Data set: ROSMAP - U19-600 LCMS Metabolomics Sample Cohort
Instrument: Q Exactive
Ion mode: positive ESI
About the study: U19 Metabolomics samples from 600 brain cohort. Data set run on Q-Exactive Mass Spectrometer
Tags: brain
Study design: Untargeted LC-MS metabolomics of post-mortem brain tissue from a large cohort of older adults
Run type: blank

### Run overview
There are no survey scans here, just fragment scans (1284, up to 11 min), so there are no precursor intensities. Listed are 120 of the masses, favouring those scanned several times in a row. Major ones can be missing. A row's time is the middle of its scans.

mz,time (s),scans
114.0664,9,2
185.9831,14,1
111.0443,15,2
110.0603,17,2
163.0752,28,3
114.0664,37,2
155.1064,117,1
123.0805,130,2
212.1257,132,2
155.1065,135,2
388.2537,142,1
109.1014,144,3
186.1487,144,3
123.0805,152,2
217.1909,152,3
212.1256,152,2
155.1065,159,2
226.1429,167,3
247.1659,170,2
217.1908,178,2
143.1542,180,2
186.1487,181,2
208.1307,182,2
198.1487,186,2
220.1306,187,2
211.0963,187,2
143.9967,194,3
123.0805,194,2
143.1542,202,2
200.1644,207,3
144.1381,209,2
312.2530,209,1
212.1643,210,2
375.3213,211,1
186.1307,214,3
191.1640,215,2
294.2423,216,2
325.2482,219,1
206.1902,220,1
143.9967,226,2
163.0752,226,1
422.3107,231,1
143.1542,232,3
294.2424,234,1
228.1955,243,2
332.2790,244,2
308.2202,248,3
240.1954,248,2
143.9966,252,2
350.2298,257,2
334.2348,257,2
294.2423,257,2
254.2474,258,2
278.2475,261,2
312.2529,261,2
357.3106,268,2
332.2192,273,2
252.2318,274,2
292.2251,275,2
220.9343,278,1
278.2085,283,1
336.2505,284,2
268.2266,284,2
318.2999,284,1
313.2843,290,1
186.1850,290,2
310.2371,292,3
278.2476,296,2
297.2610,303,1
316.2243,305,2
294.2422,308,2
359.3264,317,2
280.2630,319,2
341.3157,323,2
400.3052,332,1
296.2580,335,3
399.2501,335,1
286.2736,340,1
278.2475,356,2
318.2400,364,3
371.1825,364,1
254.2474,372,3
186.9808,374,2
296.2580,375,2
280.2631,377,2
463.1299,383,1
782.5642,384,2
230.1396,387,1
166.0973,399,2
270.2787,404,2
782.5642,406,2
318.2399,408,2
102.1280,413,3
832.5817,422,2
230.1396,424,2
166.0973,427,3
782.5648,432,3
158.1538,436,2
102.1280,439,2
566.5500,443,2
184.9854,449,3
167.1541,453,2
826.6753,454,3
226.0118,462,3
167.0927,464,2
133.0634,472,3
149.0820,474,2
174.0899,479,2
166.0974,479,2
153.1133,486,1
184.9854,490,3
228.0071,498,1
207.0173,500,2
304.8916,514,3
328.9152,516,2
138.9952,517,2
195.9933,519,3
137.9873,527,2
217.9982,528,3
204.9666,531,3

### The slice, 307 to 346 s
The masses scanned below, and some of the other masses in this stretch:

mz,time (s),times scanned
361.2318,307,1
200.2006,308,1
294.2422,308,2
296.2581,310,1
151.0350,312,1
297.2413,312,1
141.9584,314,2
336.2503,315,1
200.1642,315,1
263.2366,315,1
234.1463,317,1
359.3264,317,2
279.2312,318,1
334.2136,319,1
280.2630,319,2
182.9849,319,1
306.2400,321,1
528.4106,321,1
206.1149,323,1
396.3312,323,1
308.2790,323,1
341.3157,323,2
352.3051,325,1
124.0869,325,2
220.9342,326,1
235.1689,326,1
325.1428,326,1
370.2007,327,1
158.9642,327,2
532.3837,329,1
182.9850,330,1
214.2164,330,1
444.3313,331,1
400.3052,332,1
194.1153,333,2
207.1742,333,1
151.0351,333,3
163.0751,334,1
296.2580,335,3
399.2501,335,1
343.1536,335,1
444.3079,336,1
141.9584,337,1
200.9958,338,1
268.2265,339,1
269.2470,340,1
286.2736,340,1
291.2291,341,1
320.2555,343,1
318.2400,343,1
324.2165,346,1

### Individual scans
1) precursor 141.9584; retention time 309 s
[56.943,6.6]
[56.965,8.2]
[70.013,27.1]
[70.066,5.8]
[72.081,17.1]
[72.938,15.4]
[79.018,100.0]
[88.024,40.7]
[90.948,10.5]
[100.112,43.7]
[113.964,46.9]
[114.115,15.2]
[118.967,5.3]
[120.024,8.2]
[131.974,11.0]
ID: Probably not a sample metabolite as such: iron adduct ion, FeC3H4NO2+. A better scan would help confirm this.

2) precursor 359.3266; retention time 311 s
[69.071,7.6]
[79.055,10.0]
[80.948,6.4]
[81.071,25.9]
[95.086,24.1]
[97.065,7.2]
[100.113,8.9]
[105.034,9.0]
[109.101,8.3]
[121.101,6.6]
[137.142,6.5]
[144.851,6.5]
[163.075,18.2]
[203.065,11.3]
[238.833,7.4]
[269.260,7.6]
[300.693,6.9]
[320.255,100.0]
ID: Tentative composition C20H43N2O3+. The call may need more than this one scan. Much of the strong signal is not assigned to this ion.

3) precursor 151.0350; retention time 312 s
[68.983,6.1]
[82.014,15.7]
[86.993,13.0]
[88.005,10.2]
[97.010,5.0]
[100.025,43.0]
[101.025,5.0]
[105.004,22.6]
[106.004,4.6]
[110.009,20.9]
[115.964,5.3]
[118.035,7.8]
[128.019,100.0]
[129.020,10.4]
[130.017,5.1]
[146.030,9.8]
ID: Probably not a sample metabolite as such: magnesium adduct ion, MgC5H7N2O2+.

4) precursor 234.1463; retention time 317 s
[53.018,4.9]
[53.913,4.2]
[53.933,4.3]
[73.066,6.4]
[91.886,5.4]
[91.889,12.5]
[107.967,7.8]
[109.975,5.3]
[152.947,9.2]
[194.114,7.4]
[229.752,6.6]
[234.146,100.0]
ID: The ion is C12H21NNaO2+. This ion alone may not settle the call.

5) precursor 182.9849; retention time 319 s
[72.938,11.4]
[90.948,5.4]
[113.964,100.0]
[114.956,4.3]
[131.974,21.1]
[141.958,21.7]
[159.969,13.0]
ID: Reads as inorganic or metal-containing ion.

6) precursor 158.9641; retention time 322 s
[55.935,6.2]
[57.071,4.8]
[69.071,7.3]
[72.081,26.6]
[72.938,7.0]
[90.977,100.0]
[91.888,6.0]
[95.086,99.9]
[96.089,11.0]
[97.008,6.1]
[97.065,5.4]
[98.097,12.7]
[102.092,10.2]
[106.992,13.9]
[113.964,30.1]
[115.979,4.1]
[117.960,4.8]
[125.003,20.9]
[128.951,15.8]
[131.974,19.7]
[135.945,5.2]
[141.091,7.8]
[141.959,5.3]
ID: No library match. No formula scored well.

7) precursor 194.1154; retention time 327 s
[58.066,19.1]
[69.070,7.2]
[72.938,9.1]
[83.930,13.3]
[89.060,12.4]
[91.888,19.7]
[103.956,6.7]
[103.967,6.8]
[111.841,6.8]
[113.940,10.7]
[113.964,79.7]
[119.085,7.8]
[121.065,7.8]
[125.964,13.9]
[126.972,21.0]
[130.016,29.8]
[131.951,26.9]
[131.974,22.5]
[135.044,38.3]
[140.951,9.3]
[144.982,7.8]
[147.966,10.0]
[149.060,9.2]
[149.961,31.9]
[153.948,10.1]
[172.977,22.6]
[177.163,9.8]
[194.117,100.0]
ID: Reads as inorganic or metal-containing ion. A better scan would help confirm this.

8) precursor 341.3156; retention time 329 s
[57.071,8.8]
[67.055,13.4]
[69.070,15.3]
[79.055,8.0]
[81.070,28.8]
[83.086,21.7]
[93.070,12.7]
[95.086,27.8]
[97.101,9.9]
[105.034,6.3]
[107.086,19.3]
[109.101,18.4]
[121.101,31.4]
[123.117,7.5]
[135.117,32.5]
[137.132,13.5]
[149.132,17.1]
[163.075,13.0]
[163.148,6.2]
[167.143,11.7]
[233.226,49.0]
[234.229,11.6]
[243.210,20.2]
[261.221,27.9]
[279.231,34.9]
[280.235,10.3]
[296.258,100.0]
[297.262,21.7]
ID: Tentative composition C20H41N2O2+. A better scan would help confirm this.
Chance of each structure for C20H40N2O2 [M+H]+: CC(C)CCC(CC(=O)NCCCN(C)C)C1CCOC(C)(C)C1, p=0.20 | something else, p=0.80
Fragment ions: 296.258 = C18H34NO2+ loss of C2H7N | 233.226 = C17H29+ | 167.143 = C11H19O+ | 163.148 = C12H19+ | 149.132 = C11H17+ | 137.132 = C10H17+ | 135.117 = C10H15+ | 123.117 = C9H15+ | 121.101 = C9H13+ | 109.101 = C8H13+ | 107.086 = C8H11+ | 105.034 = C7H5O+ | 97.101 = C7H13+ | 95.086 = C7H11+ | 93.070 = C7H9+ | 83.086 = C6H11+ | 81.070 = C6H9+ | 79.055 = C6H7+ | 69.070 = C5H9+ | 67.055 = C5H7+ | 57.071 = C4H9+

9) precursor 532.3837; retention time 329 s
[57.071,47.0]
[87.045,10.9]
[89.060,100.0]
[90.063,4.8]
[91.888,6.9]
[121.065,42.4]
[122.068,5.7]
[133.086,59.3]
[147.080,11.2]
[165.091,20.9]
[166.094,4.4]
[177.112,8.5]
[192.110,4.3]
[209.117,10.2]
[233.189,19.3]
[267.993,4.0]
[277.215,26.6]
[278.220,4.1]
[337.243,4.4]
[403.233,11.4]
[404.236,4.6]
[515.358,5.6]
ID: Likely CC(C)(C)CC(C)(C)c1ccc(OCCOCCOCCOCCOCCOCCOCCO)cc1 (C28H50O8, [M+NH4]+).
Chance of each structure for C28H50O8 [M+NH4]+: CC(C)(C)CC(C)(C)c1ccc(OCCOCCOCCOCCOCCOCCOCCO)cc1, p=0.77 | something else, p=0.23
Fragment ions: 515.358 = C28H51O8+ loss of NH3 | 403.233 = C20H35O8+ from *c1ccc(OCCOCCOCCOCCOCCOCCOCCO)cc1 | 209.117 = C12H17O3+ | 165.091 = C10H13O2+ | 147.080 = C10H11O+ | 121.065 = C8H9O+ | 87.045 = C4H7O2+ | 57.071 = C4H9+ from *C(C)(C)C

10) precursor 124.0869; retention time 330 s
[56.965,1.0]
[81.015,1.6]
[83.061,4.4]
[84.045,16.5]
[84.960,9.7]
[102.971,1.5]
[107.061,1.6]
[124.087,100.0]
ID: Tentative composition C6H10N3+.

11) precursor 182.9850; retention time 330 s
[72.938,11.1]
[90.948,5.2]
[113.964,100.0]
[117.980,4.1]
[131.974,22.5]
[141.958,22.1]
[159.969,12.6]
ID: Reads as inorganic or metal-containing ion.

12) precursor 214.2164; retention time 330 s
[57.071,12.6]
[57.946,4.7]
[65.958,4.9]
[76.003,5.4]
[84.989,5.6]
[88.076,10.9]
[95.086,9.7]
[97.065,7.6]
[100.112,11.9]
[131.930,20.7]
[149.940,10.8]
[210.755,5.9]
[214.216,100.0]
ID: Ion C13H28NO+, likely [M+H]+ of C13H27NO; structure open.

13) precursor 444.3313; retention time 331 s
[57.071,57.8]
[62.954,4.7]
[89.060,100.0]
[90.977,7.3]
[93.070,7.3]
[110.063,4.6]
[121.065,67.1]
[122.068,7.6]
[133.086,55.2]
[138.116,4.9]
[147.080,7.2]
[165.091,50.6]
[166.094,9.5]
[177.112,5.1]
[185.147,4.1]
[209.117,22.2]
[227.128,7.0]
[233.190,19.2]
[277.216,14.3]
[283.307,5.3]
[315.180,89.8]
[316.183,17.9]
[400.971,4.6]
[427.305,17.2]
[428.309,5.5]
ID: Likely CC(C)(C)CC(C)(C)c1ccc(OCCOCCOCCOCCOCCO)cc1 (C24H42O6, [M+NH4]+).
Chance of each structure for C24H42O6 [M+NH4]+: CC(C)(C)CC(C)(C)c1ccc(OCCOCCOCCOCCOCCO)cc1, p=0.76 | something else, p=0.24
Fragment ions: 427.305 = C24H43O6+ loss of NH3 | 315.180 = C16H27O6+ from *c1ccc(OCCOCCOCCOCCOCCO)cc1 | 233.190 = C16H25O+ from *CCOc1ccc(C(C)(C)CC(C)(C)C)cc1 | 227.128 = C12H19O4+ | 209.117 = C12H17O3+ | 165.091 = C10H13O2+ | 147.080 = C10H11O+ | 121.065 = C8H9O+ | 93.070 = C7H9+ | 57.071 = C4H9+ from *C(C)(C)C

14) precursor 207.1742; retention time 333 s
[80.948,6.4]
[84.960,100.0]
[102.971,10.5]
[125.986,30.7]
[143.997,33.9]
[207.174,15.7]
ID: The ion is C14H23O+. A better scan would help confirm this. Much of the strong signal is not assigned to this ion.

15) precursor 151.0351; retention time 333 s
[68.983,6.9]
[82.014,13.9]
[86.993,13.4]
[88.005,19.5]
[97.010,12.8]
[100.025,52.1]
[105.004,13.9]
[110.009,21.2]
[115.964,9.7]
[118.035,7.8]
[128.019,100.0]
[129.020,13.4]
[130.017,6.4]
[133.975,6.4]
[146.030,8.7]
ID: Probably not a sample metabolite as such: magnesium adduct ion, MgC5H7N2O2+.

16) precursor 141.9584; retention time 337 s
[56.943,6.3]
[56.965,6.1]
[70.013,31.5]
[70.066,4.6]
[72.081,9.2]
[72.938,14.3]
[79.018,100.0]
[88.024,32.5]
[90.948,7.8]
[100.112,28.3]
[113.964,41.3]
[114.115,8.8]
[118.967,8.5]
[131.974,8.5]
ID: Probably not a sample metabolite as such: iron adduct ion, FeC3H4NO2+. A better scan would help confirm this.

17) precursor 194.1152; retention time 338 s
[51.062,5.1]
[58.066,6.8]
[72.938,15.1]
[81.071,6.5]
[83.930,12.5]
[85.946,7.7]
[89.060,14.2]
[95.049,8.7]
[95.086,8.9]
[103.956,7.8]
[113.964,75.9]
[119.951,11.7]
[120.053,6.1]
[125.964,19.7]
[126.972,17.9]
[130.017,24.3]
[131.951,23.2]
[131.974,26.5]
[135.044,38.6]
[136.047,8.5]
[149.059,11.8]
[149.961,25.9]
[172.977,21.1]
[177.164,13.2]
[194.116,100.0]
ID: Reads as inorganic or metal-containing ion. A better scan would help confirm this.

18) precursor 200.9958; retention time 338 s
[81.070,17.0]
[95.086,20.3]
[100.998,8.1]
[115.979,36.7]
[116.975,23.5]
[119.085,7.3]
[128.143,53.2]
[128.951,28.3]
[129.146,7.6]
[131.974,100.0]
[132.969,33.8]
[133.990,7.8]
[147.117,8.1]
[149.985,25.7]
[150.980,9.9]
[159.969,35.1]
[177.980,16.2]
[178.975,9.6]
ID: Reads as inorganic or metal-containing ion.

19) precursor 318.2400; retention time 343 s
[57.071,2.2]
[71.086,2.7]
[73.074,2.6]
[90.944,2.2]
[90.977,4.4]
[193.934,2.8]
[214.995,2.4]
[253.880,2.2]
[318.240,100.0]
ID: The ion is C18H33NNaO2+. This ion alone may not settle the call.

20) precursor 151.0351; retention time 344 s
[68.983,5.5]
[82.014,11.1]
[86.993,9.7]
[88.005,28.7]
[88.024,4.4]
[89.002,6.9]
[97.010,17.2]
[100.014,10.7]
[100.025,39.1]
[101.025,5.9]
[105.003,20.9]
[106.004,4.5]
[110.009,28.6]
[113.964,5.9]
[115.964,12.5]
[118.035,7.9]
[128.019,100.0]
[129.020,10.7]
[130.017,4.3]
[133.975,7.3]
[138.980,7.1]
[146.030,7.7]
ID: Probably not a sample metabolite as such: magnesium adduct ion, MgC5H7N2O2+. A better scan would help confirm this.

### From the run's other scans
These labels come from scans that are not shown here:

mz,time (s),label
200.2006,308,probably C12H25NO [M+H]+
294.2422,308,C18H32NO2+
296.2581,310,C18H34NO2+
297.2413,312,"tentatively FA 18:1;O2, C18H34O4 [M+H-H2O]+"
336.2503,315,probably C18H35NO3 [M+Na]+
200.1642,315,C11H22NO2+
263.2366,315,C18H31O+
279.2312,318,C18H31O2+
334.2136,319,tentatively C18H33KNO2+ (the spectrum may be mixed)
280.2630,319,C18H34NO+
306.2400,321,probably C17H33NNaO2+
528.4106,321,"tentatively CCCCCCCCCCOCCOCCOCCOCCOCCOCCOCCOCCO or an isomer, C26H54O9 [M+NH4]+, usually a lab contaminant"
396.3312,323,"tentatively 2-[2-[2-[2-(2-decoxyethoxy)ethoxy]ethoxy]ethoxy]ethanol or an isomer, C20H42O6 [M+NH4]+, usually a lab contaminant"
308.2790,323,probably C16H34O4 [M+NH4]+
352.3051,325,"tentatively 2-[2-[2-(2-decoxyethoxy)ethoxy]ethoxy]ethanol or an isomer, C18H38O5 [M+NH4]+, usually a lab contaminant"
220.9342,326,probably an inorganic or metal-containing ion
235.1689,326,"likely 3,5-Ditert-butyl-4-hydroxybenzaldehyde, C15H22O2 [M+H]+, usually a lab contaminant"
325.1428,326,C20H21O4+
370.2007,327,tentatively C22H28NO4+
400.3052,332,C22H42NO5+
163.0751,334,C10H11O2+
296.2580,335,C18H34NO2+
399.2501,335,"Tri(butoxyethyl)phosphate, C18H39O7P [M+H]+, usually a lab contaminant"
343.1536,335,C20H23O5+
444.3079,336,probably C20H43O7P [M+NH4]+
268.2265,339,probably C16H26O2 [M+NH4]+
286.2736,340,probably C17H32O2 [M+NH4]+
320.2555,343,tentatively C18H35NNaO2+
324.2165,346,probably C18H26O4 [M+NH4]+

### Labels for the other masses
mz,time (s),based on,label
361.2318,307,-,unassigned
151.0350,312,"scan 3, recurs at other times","probably a magnesium adduct ion (perhaps background, or a peak's tail)"
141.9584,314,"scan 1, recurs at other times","probably an iron adduct ion (perhaps background, or a peak's tail)"
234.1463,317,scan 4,probably C12H21NNaO2+
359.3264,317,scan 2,tentatively C20H43N2O3+ (the spectrum may be mixed)
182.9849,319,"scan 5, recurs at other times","probably an inorganic or metal-containing ion (perhaps background, or a peak's tail)"
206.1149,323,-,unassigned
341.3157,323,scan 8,tentatively C20H41N2O2+
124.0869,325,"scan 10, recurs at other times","tentatively C6H10N3+ (perhaps background, or a peak's tail)"
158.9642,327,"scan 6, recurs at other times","unassigned (perhaps background, or a peak's tail)"
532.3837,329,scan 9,"likely CC(C)(C)CC(C)(C)c1ccc(OCCOCCOCCOCCOCCOCCOCCO)cc1, C28H50O8 [M+NH4]+, usually a lab contaminant"
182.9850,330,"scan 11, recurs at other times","probably an inorganic or metal-containing ion (perhaps background, or a peak's tail)"
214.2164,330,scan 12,probably C13H27NO [M+H]+
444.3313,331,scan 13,"likely CC(C)(C)CC(C)(C)c1ccc(OCCOCCOCCOCCOCCO)cc1, C24H42O6 [M+NH4]+, usually a lab contaminant"
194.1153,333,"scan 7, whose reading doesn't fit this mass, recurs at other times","unassigned (perhaps background, or a peak's tail)"
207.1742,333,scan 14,probably C14H23O+ (the spectrum may be mixed)
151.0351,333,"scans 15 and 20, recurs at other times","probably a magnesium adduct ion (perhaps background, or a peak's tail)"
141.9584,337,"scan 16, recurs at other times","probably an iron adduct ion (perhaps background, or a peak's tail)"
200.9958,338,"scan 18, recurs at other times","probably an inorganic or metal-containing ion (perhaps background, or a peak's tail)"
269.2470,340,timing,probably [M+H]+ of the molecule that gives 286.2736 (C17H32O2)
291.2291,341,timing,probably [M+Na]+ of the molecule that gives 286.2736 (C17H32O2)
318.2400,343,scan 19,probably C18H33NNaO2+

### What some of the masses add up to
- At 340 s, 3 masses probably come from one molecule, C17H32O2: 286.2736 [M+NH4]+, 269.2470 [M+H]+ and 291.2291 [M+Na]+.